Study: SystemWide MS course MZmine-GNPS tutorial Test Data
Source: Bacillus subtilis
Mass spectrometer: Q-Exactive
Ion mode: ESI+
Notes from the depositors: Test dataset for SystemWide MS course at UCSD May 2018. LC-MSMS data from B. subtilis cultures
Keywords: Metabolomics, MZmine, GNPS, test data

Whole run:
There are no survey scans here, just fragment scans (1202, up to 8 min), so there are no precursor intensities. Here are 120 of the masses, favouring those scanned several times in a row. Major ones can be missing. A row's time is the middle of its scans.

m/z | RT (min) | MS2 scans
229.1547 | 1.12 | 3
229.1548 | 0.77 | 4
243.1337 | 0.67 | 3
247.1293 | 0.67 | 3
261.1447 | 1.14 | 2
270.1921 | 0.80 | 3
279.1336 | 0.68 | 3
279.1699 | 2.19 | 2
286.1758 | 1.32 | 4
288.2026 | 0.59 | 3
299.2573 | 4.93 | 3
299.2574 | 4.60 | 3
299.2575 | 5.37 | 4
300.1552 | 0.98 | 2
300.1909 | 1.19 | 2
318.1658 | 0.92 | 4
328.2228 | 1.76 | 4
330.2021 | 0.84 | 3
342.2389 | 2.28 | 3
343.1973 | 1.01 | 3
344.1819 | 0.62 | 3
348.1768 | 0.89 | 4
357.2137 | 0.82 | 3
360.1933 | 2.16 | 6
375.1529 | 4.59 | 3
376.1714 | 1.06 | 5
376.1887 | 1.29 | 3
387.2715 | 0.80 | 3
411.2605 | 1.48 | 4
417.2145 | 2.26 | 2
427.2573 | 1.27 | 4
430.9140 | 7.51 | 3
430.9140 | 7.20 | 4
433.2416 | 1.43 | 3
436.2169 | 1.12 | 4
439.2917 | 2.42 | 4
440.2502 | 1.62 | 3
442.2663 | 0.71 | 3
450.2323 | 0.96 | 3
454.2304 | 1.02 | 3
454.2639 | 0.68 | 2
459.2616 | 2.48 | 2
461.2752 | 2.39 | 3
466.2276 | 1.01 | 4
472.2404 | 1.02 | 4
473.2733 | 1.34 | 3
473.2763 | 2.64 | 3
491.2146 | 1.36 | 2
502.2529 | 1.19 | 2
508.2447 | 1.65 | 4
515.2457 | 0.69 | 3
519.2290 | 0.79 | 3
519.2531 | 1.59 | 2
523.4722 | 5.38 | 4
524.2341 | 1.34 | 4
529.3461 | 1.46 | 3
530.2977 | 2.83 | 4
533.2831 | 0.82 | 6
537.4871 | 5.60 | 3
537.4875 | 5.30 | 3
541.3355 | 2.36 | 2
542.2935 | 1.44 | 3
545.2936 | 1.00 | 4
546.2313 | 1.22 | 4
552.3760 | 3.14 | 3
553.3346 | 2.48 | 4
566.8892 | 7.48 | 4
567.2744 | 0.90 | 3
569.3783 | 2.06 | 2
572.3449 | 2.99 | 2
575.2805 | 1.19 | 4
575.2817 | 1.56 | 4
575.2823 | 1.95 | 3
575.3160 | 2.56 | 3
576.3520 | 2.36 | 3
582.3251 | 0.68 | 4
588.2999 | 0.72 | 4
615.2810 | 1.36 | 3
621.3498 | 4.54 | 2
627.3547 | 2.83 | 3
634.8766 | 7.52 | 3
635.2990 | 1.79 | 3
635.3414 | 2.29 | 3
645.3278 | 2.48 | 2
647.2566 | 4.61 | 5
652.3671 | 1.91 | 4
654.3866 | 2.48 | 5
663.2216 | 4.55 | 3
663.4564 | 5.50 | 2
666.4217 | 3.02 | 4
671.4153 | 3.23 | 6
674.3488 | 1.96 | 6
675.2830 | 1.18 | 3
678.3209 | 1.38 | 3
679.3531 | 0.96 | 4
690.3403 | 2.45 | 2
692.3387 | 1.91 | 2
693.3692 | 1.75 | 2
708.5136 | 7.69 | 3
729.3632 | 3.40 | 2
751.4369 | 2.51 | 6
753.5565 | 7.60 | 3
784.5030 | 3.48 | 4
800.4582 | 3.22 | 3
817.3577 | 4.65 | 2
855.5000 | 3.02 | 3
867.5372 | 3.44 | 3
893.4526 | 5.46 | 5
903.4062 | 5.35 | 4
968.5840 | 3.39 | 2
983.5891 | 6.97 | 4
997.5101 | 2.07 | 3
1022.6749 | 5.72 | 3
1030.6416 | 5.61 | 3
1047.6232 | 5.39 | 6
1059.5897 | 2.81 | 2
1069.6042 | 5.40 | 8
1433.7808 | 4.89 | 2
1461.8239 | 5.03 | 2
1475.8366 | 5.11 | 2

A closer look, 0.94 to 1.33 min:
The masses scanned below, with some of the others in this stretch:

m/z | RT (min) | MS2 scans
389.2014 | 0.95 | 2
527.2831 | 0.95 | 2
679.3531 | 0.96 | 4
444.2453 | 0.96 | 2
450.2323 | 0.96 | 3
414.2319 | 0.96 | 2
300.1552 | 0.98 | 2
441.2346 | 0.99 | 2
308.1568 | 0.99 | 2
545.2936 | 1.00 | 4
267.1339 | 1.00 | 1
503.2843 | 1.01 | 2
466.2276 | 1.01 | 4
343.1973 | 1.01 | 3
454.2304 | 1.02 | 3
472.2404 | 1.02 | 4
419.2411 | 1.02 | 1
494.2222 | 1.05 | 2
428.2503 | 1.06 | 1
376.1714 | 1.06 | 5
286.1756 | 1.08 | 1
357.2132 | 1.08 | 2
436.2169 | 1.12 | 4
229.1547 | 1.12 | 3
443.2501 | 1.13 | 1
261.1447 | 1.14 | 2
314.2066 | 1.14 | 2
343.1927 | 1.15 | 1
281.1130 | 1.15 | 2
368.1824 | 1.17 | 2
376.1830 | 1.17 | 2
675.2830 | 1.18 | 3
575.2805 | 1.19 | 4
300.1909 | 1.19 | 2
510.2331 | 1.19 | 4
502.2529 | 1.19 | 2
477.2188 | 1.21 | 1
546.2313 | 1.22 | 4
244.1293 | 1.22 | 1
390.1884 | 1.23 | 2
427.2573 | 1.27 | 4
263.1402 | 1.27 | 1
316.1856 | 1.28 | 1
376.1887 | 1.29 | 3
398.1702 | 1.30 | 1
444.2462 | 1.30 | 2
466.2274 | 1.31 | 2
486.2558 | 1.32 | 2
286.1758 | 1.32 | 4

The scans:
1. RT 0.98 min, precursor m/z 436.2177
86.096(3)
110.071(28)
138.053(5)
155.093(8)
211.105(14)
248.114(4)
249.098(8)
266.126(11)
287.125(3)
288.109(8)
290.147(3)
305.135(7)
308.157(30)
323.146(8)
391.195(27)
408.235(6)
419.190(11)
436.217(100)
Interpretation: Ion formula probably C18H31N5NaO6+. A better scan would help confirm this.
Fragment ions: 86.096 C5H12N+ | 110.071 C5H8N3+ | 138.053 C5H9NNaO2+ | 155.093 C6H11N4O+ | 211.105 C8H16N2NaO3+ | 248.114 C11H14N5O2+ | 249.098 C11H13N4O3+ | 266.126 C13H18N2O4+• | 288.109 C13H17N2NaO4+• | 323.146 C15H24NaO6+ | 391.195 C17H28N4NaO5+ loss of CH3NO | 419.190 C18H28N4NaO6+ loss of NH3 | 436.217 precursor

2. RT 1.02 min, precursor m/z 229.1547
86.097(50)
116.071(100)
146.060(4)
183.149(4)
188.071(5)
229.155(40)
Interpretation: Tentatively H-Ile-Pro-OH, CCC(C)C(N)C(=O)N1CCCC1C(=O)O or a related isomer (C11H20N2O3, [M+H]+). Class: Carboxylic acids and derivatives.
Fragment ions: 86.097 C5H12N+ | 116.071 C5H10NO2+ | 229.155 precursor

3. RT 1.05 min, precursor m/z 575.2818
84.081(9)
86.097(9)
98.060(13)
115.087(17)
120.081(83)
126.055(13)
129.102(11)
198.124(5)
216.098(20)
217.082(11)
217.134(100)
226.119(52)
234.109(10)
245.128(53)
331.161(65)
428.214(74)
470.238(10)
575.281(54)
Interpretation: [M+H]+ of C27H38N6O8; probably NC(=O)CCC(NC(=O)C1CCCN1C(=O)C1CCCN1C(=O)C(N)Cc1ccccc1)C(=O)NC(CO)C(=O)O or a near isomer. Class: Polypeptides.
Fragment ions: 84.081 C5H10N+ | 86.097 C5H12N+ | 98.060 C5H8NO+ | 115.087 C5H11N2O+ | 120.081 C8H10N+ | 126.055 C6H8NO2+ | 129.102 C6H13N2O+ | 198.124 C9H16N3O2+ | 216.098 C8H14N3O4+ | 217.082 C8H13N2O5+ | 217.134 C13H17N2O+ | 226.119 C10H16N3O3+ | 234.109 C8H16N3O5+ | 245.128 C14H17N2O2+ | 331.161 C13H23N4O6+ | 428.214 C18H30N5O7+ | 470.238 C24H32N5O5+ | 575.281 precursor

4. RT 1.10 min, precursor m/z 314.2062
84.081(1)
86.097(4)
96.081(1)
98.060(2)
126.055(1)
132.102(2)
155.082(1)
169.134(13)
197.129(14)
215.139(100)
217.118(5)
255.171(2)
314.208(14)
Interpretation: [M+H]+ of C15H27N3O4; probably Val-Pro-Val, CC(C)C(N)C(=O)N1CCCC1C(=O)NC(C(=O)O)C(C)C or a near isomer.
Fragment ions: 86.097 C5H12N+ | 169.134 C9H17N2O+ | 197.129 C10H17N2O2+ | 215.139 C10H19N2O3+ loss of C5H9NO | 217.118 C9H17N2O4+ loss of C6H11N | 314.208 precursor

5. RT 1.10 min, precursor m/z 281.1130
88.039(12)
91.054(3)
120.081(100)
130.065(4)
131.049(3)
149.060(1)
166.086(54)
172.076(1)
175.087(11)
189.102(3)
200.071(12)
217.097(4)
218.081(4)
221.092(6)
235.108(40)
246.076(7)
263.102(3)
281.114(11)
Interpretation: Tentatively beta-aspartyl-phenylalanine, NC(CC(=O)NC(Cc1ccccc1)C(=O)O)C(=O)O (C13H16N2O5, [M+H]+).
Fragment ions: 88.039 C3H6NO2+ | 120.081 C8H10N+ | 130.065 C9H8N+ | 166.086 C9H12NO2+ | 175.087 C10H11N2O+ | 200.071 C12H10NO2+ | 221.092 C11H13N2O3+ loss of C2H4O2 | 235.108 C12H15N2O3+ loss of CH2O2 | 246.076 C13H12NO4+ loss of H2O + NH3 | 281.114 precursor
Structure candidates for C13H16N2O5 [M+H]+, most likely first: beta-aspartyl-phenylalanine, NC(CC(=O)NC(Cc1ccccc1)C(=O)O)C(=O)O 0.58 | Asp-Phe, NC(CC(=O)O)C(=O)NC(Cc1ccccc1)C(=O)O 0.05 | other 0.37

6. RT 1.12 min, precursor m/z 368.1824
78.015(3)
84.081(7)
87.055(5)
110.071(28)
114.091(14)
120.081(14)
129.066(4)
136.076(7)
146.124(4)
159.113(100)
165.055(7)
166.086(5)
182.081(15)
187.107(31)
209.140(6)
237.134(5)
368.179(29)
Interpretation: Tentatively Ser-Val-Tyr, CC(C)C(NC(=O)C(N)CO)C(=O)NC(Cc1ccc(O)cc1)C(=O)O or a related isomer (C17H25N3O6, [M+H]+).
Fragment ions: 84.081 C5H10N+ | 87.055 C3H7N2O+ | 110.071 C5H8N3+ | 114.091 C6H12NO+ | 120.081 C8H10N+ | 136.076 C8H10NO+ | 159.113 C7H15N2O2+ | 165.055 C9H9O3+ | 166.086 C9H12NO2+ | 182.081 C9H12NO3+ | 187.107 C8H15N2O3+ | 237.134 C10H21O6+ | 368.179 precursor
Structure candidates for C17H25N3O6 [M+H]+, most likely first: Ser-Val-Tyr, CC(C)C(NC(=O)C(N)CO)C(=O)NC(Cc1ccc(O)cc1)C(=O)O 0.32 | Val-Ser-Tyr, CC(C)C(N)C(=O)NC(CO)C(=O)NC(Cc1ccc(O)cc1)C(=O)O 0.09 | other 0.59

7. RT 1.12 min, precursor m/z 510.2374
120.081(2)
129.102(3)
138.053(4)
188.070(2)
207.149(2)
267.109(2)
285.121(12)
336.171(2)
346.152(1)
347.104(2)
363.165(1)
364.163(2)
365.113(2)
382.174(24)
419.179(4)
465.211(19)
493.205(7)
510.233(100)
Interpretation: By mass alone: 129.102 C6H13N2O+, 120.081 C8H10N+.

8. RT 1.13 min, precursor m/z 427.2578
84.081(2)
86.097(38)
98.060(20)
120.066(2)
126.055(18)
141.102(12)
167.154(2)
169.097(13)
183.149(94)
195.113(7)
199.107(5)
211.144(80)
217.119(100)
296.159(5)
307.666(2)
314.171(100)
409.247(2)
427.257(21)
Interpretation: By mass alone: 169.097 C8H13N2O2+, 141.102 C7H13N2O+, 126.055 C6H8NO2+, 98.060 C5H8NO+, 86.097 C5H12N+. Possible markers: 86.097 (leucine or isoleucine immonium). Candidate ion formulas, none certain: C25H35N2O4+, score 0.32.

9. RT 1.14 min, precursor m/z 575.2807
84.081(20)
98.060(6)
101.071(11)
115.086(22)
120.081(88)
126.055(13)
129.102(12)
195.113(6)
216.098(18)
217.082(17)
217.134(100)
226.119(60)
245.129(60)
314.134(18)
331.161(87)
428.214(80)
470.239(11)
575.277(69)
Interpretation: By mass alone: 129.102 C6H13N2O+, 126.055 C6H8NO2+, 120.081 C8H10N+, 115.086 C5H11N2O+, 101.071 C4H9N2O+, 98.060 C5H8NO+, 84.081 C5H10N+. Possible markers: 120.081 (phenylalanine immonium), 84.081 (lysine or pipecolate immonium).

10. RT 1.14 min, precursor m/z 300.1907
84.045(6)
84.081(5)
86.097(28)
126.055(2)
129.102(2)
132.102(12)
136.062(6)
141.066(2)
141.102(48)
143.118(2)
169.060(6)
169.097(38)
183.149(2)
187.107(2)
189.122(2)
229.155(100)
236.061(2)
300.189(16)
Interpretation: Tentatively Ala-Pro-Ile, CCC(C)C(NC(=O)C1CCCN1C(=O)C(C)N)C(=O)O or a related isomer (C14H25N3O4, [M+H]+).
Fragment ions: 84.045 C4H6NO+ | 84.081 C5H10N+ | 86.097 C5H12N+ | 132.102 C6H14NO2+ | 141.102 C7H13N2O+ | 169.060 C7H9N2O3+ | 169.097 C8H13N2O2+ | 229.155 C11H21N2O3+ loss of C3H5NO | 300.189 precursor
Structure candidates for C14H25N3O4 [M+H]+, most likely first: Ala-Pro-Ile, CCC(C)C(NC(=O)C1CCCN1C(=O)C(C)N)C(=O)O 0.39 | Ala-Pro-Leu, CC(C)CC(NC(=O)C1CCCN1C(=O)C(C)N)C(=O)O 0.18 | other 0.43

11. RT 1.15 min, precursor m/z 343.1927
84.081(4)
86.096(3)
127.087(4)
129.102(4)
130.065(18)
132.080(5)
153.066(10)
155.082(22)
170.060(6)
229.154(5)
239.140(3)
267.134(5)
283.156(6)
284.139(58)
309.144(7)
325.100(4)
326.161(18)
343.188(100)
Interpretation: By mass alone: 132.080 C9H10N+, 130.065 C9H8N+, 129.102 C6H13N2O+, 127.087 C6H11N2O+, 86.096 C5H12N+, 84.081 C5H10N+. Possible markers: 130.065 (indole methylene).

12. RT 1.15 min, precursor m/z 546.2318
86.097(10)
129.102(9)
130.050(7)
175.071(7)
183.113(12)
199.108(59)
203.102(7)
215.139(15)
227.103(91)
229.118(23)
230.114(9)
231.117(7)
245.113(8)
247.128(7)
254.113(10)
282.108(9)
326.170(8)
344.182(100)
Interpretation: By mass alone: 130.050 C5H8NO3+, 129.102 C6H13N2O+, 86.097 C5H12N+.

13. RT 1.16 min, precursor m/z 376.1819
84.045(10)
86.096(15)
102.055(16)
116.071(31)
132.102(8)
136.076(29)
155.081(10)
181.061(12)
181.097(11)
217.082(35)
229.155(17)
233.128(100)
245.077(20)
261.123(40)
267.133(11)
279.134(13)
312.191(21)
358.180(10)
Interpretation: By mass alone: 155.081 C7H11N2O2+, 136.076 C8H10NO+, 132.102 C6H14NO2+, 116.071 C5H10NO2+, 102.055 C4H8NO2+, 86.096 C5H12N+, 84.045 C4H6NO+. Possible markers: 136.076 (tyrosine immonium).

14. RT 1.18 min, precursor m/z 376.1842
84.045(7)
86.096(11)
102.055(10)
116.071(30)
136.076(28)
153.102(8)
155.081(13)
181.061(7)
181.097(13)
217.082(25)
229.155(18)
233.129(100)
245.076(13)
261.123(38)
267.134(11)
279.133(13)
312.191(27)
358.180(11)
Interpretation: By mass alone: 155.081 C7H11N2O2+, 153.102 C8H13N2O+, 136.076 C8H10NO+, 116.071 C5H10NO2+, 102.055 C4H8NO2+, 86.096 C5H12N+, 84.045 C4H6NO+. Possible markers: 136.076 (tyrosine immonium).

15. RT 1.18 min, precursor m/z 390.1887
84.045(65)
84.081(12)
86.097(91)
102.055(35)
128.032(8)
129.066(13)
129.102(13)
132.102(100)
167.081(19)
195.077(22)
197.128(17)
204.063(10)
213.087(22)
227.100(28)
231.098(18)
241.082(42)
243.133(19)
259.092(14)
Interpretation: Tentatively Glu-Glu-Leu, CC(C)CC(NC(=O)C(CCC(=O)O)NC(=O)C(N)CCC(=O)O)C(=O)O or a related isomer (C16H27N3O8, [M+H]+). Class: Polypeptides.
Fragment ions: 84.045 C4H6NO+ | 84.081 C5H10N+ | 86.097 C5H12N+ | 102.055 C4H8NO2+ | 129.066 C5H9N2O2+ | 129.102 C6H13N2O+ | 132.102 C6H14NO2+ | 167.081 C8H11N2O2+ | 195.077 C9H11N2O3+ | 197.128 C10H17N2O2+ | 213.087 C9H13N2O4+ | 231.098 C9H15N2O5+ | 241.082 C10H13N2O5+ | 259.092 C10H15N2O6+
Structure candidates for C16H27N3O8 [M+H]+, most likely first: Glu-Glu-Leu, CC(C)CC(NC(=O)C(CCC(=O)O)NC(=O)C(N)CCC(=O)O)C(=O)O 0.34 | Glu-Glu-Ile, CCC(C)C(NC(=O)C(CCC(=O)O)NC(=O)C(N)CCC(=O)O)C(=O)O 0.10 | other 0.56

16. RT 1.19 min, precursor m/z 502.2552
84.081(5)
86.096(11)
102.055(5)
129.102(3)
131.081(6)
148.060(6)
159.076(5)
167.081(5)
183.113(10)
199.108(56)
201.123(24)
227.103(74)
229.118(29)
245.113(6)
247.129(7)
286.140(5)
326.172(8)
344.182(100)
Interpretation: Candidate ion formulas, none certain: C26H36N3O7+, score 0.76. Top candidate: [M+H]+ of C26H35N3O7. If C26H36N3O7+: assigned ions: 344.182 C15H26N3O6+, 326.172 C15H24N3O5+, 286.140 C12H20N3O5+, 247.129 C10H19N2O5+, 245.113 C10H17N2O5+, 229.118 C10H17N2O4+, 227.103 C10H15N2O4+, 201.123 C9H17N2O3+, 199.108 C9H15N2O3+, 183.113 C9H15N2O2+, 167.081 C8H11N2O2+, 159.076 C6H11N2O3+, 148.060 C5H10NO4+, 131.081 C5H11N2O2+, 102.055 C4H8NO2+, 86.096 C5H12N+, 84.081 C5H10N+.

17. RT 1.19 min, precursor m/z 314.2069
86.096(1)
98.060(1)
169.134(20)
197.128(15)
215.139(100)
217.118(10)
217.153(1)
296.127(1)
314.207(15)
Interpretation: [M+H]+ of C15H27N3O4; probably Val-Pro-Val, CC(C)C(N)C(=O)N1CCCC1C(=O)NC(C(=O)O)C(C)C or a near isomer.
Fragment ions: 169.134 C9H17N2O+ | 197.128 C10H17N2O2+ | 215.139 C10H19N2O3+ loss of C5H9NO | 217.118 C9H17N2O4+ loss of C6H11N | 314.207 precursor

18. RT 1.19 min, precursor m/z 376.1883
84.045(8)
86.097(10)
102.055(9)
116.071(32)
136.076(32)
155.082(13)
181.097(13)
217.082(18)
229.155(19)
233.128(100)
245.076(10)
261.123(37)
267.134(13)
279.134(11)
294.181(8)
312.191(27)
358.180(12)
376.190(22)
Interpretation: By mass alone: 155.082 C7H11N2O2+, 136.076 C8H10NO+, 116.071 C5H10NO2+, 102.055 C4H8NO2+, 86.097 C5H12N+, 84.045 C4H6NO+. Possible markers: 136.076 (tyrosine immonium).

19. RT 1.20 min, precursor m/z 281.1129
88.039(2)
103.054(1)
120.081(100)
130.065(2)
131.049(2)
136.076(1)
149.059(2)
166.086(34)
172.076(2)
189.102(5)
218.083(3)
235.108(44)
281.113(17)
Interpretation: Tentatively beta-aspartyl-phenylalanine, NC(CC(=O)NC(Cc1ccccc1)C(=O)O)C(=O)O (C13H16N2O5, [M+H]+).
Fragment ions: 120.081 C8H10N+ | 166.086 C9H12NO2+ | 189.102 C11H13N2O+ loss of C2H4O4 | 235.108 C12H15N2O3+ loss of CH2O2 | 281.113 precursor
Structure candidates for C13H16N2O5 [M+H]+, most likely first: beta-aspartyl-phenylalanine, NC(CC(=O)NC(Cc1ccccc1)C(=O)O)C(=O)O 0.60 | Asp-Phe, NC(CC(=O)O)C(=O)NC(Cc1ccccc1)C(=O)O 0.05 | other 0.35

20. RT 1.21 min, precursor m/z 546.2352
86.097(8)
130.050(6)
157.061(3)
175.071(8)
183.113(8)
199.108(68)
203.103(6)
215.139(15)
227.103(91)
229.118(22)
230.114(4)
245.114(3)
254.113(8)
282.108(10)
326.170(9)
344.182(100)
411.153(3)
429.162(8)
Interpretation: By mass alone: 130.050 C5H8NO3+, 86.097 C5H12N+.

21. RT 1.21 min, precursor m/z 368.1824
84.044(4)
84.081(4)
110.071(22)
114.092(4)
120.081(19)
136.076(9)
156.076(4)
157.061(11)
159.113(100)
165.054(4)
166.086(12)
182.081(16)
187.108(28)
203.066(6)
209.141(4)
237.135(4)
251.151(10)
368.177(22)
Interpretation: Tentatively Ser-Val-Tyr, CC(C)C(NC(=O)C(N)CO)C(=O)NC(Cc1ccc(O)cc1)C(=O)O or a related isomer (C17H25N3O6, [M+H]+).
Fragment ions: 84.081 C5H10N+ | 110.071 C5H8N3+ | 120.081 C8H10N+ | 136.076 C8H10NO+ | 157.061 C6H9N2O3+ | 159.113 C7H15N2O2+ | 165.054 C9H9O3+ | 166.086 C9H12NO2+ | 182.081 C9H12NO3+ | 187.108 C8H15N2O3+ | 203.066 C7H11N2O5+
Structure candidates for C17H25N3O6 [M+H]+, most likely first: Ser-Val-Tyr, CC(C)C(NC(=O)C(N)CO)C(=O)NC(Cc1ccc(O)cc1)C(=O)O 0.32 | Val-Ser-Tyr, CC(C)C(N)C(=O)NC(CO)C(=O)NC(Cc1ccc(O)cc1)C(=O)O 0.09 | other 0.59

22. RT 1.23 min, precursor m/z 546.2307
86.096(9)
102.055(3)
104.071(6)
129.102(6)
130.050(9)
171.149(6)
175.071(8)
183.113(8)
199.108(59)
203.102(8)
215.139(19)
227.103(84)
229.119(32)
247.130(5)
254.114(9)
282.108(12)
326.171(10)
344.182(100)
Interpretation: By mass alone: 171.149 C9H19N2O+, 130.050 C5H8NO3+, 129.102 C6H13N2O+, 104.071 C4H10NO2+, 86.096 C5H12N+. Candidate ion formulas, none certain: C23H36N3O12+, score 0.15.

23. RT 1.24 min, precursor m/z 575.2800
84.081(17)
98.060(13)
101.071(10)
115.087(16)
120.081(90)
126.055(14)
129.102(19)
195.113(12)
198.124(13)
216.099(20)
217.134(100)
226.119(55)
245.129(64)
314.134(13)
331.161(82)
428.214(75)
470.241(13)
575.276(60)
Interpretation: By mass alone: 129.102 C6H13N2O+, 126.055 C6H8NO2+, 120.081 C8H10N+, 115.087 C5H11N2O+, 101.071 C4H9N2O+, 98.060 C5H8NO+, 84.081 C5H10N+. Possible markers: 120.081 (phenylalanine immonium), 84.081 (lysine or pipecolate immonium).

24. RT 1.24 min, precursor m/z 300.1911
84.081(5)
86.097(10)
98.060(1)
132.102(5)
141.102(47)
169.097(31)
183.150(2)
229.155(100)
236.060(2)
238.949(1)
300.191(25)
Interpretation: Tentatively Ala-Pro-Ile, CCC(C)C(NC(=O)C1CCCN1C(=O)C(C)N)C(=O)O or a related isomer (C14H25N3O4, [M+H]+).
Fragment ions: 84.081 C5H10N+ | 86.097 C5H12N+ | 132.102 C6H14NO2+ | 141.102 C7H13N2O+ | 169.097 C8H13N2O2+ | 229.155 C11H21N2O3+ loss of C3H5NO | 300.191 precursor
Structure candidates for C14H25N3O4 [M+H]+, most likely first: Ala-Pro-Ile, CCC(C)C(NC(=O)C1CCCN1C(=O)C(C)N)C(=O)O 0.39 | Ala-Pro-Leu, CC(C)CC(NC(=O)C1CCCN1C(=O)C(C)N)C(=O)O 0.18 | other 0.43

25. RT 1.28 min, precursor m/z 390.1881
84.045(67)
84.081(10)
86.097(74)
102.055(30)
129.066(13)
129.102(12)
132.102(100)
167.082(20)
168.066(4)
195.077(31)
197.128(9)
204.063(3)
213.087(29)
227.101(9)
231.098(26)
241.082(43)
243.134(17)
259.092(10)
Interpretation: Tentatively Glu-Glu-Leu, CC(C)CC(NC(=O)C(CCC(=O)O)NC(=O)C(N)CCC(=O)O)C(=O)O or a related isomer (C16H27N3O8, [M+H]+). Class: Polypeptides.
Fragment ions: 84.045 C4H6NO+ | 84.081 C5H10N+ | 86.097 C5H12N+ | 102.055 C4H8NO2+ | 129.066 C5H9N2O2+ | 129.102 C6H13N2O+ | 132.102 C6H14NO2+ | 167.082 C8H11N2O2+ | 195.077 C9H11N2O3+ | 197.128 C10H17N2O2+ | 213.087 C9H13N2O4+ | 231.098 C9H15N2O5+ | 241.082 C10H13N2O5+ | 243.134 C11H19N2O4+ | 259.092 C10H15N2O6+
Structure candidates for C16H27N3O8 [M+H]+, most likely first: Glu-Glu-Leu, CC(C)CC(NC(=O)C(CCC(=O)O)NC(=O)C(N)CCC(=O)O)C(=O)O 0.34 | Glu-Glu-Ile, CCC(C)C(NC(=O)C(CCC(=O)O)NC(=O)C(N)CCC(=O)O)C(=O)O 0.10 | other 0.56

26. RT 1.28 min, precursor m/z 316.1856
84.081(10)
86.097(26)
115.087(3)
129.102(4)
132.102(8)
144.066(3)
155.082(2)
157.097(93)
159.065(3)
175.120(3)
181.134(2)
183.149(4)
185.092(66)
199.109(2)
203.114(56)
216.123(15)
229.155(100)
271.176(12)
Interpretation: Ion C14H26N3O5+, likely [M+H]+ of C14H25N3O5; structure open.
Fragment ions: 84.081 C5H10N+ | 86.097 C5H12N+ | 132.102 C6H14NO2+ | 157.097 C7H13N2O2+ | 185.092 C8H13N2O3+ | 216.123 C10H18NO4+ | 229.155 C11H21N2O3+ loss of C3H5NO2

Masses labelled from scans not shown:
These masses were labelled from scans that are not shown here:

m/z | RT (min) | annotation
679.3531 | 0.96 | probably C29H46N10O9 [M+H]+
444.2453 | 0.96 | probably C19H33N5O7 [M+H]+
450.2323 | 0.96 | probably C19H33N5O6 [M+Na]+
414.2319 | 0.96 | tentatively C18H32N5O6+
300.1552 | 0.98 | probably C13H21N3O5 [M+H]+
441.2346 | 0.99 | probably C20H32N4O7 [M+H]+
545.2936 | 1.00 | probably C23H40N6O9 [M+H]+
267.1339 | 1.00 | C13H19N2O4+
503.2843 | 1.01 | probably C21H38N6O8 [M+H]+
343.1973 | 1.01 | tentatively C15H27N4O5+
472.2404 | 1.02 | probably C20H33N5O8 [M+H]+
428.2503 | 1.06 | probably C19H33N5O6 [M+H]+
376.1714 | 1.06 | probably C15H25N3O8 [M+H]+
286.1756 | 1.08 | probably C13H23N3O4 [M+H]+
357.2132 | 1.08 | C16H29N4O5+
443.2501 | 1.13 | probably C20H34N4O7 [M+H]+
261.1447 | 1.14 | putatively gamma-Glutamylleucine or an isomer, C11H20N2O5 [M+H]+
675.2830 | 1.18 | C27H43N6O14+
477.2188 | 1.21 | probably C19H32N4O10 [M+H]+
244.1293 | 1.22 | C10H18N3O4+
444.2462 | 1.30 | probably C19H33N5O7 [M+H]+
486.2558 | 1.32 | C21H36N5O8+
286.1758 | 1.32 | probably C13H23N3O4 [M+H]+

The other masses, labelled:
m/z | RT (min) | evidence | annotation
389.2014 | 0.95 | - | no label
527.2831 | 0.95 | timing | probably [M+H-H2O]+ of the molecule that gives 545.2936 (C23H40N6O9)
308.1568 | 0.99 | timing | probably [M+Na]+ of the molecule that gives 286.1756 (C13H23N3O4)
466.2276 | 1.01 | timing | probably [M+Na]+ of the molecule that gives 444.2453 (C19H33N5O7)
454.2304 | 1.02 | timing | probably [M+H-H2O]+ of the molecule that gives 472.2404 (C20H33N5O8)
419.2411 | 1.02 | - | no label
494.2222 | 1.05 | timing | probably [M+Na]+ of the molecule that gives 472.2404 (C20H33N5O8)
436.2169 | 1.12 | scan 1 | tentatively C18H31N5NaO6+
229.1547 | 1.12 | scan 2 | tentatively H-Ile-Pro-OH or an isomer, C11H20N2O3 [M+H]+
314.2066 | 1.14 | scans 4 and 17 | likely Val-Pro-Val or an isomer, C15H27N3O4 [M+H]+
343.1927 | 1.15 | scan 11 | no label
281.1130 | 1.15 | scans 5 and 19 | tentatively beta-aspartyl-phenylalanine, C13H16N2O5 [M+H]+
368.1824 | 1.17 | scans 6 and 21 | tentatively Ser-Val-Tyr or an isomer, C17H25N3O6 [M+H]+
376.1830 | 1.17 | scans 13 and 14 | no label
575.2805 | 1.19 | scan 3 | likely NC(=O)CCC(NC(=O)C1CCCN1C(=O)C1CCCN1C(=O)C(N)Cc1ccccc1)C(=O)NC(CO)C(=O)O or an isomer, C27H38N6O8 [M+H]+
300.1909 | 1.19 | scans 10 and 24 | tentatively Ala-Pro-Ile or an isomer, C14H25N3O4 [M+H]+
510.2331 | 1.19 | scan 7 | no label
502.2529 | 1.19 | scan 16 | no label
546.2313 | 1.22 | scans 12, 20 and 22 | no label
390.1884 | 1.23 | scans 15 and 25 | tentatively Glu-Glu-Leu or an isomer, C16H27N3O8 [M+H]+
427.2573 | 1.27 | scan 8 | no label
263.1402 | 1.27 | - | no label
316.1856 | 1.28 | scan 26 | probably C14H25N3O5 [M+H]+
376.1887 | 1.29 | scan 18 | no label
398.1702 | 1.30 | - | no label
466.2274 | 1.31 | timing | probably [M+Na]+ of the molecule that gives 444.2462 (C19H33N5O7)

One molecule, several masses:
- At 0.96 min, 2 masses probably come from one molecule, C19H33N5O7: 444.2453 [M+H]+ and 466.2276 [M+Na]+.
- At 1.00 min, 2 masses probably come from one molecule, C23H40N6O9: 545.2936 [M+H]+ and 527.2831 [M+H-H2O]+.
- At 1.02 min, 3 masses probably come from one molecule, C20H33N5O8: 472.2404 [M+H]+, 494.2222 [M+Na]+ and 454.2304 [M+H-H2O]+.
- At 1.08 min, 2 masses probably come from one molecule, C13H23N3O4: 286.1756 [M+H]+ and 308.1568 [M+Na]+.
- At 1.30 min, 2 masses probably come from one molecule, C19H33N5O7: 444.2462 [M+H]+ and 466.2274 [M+Na]+.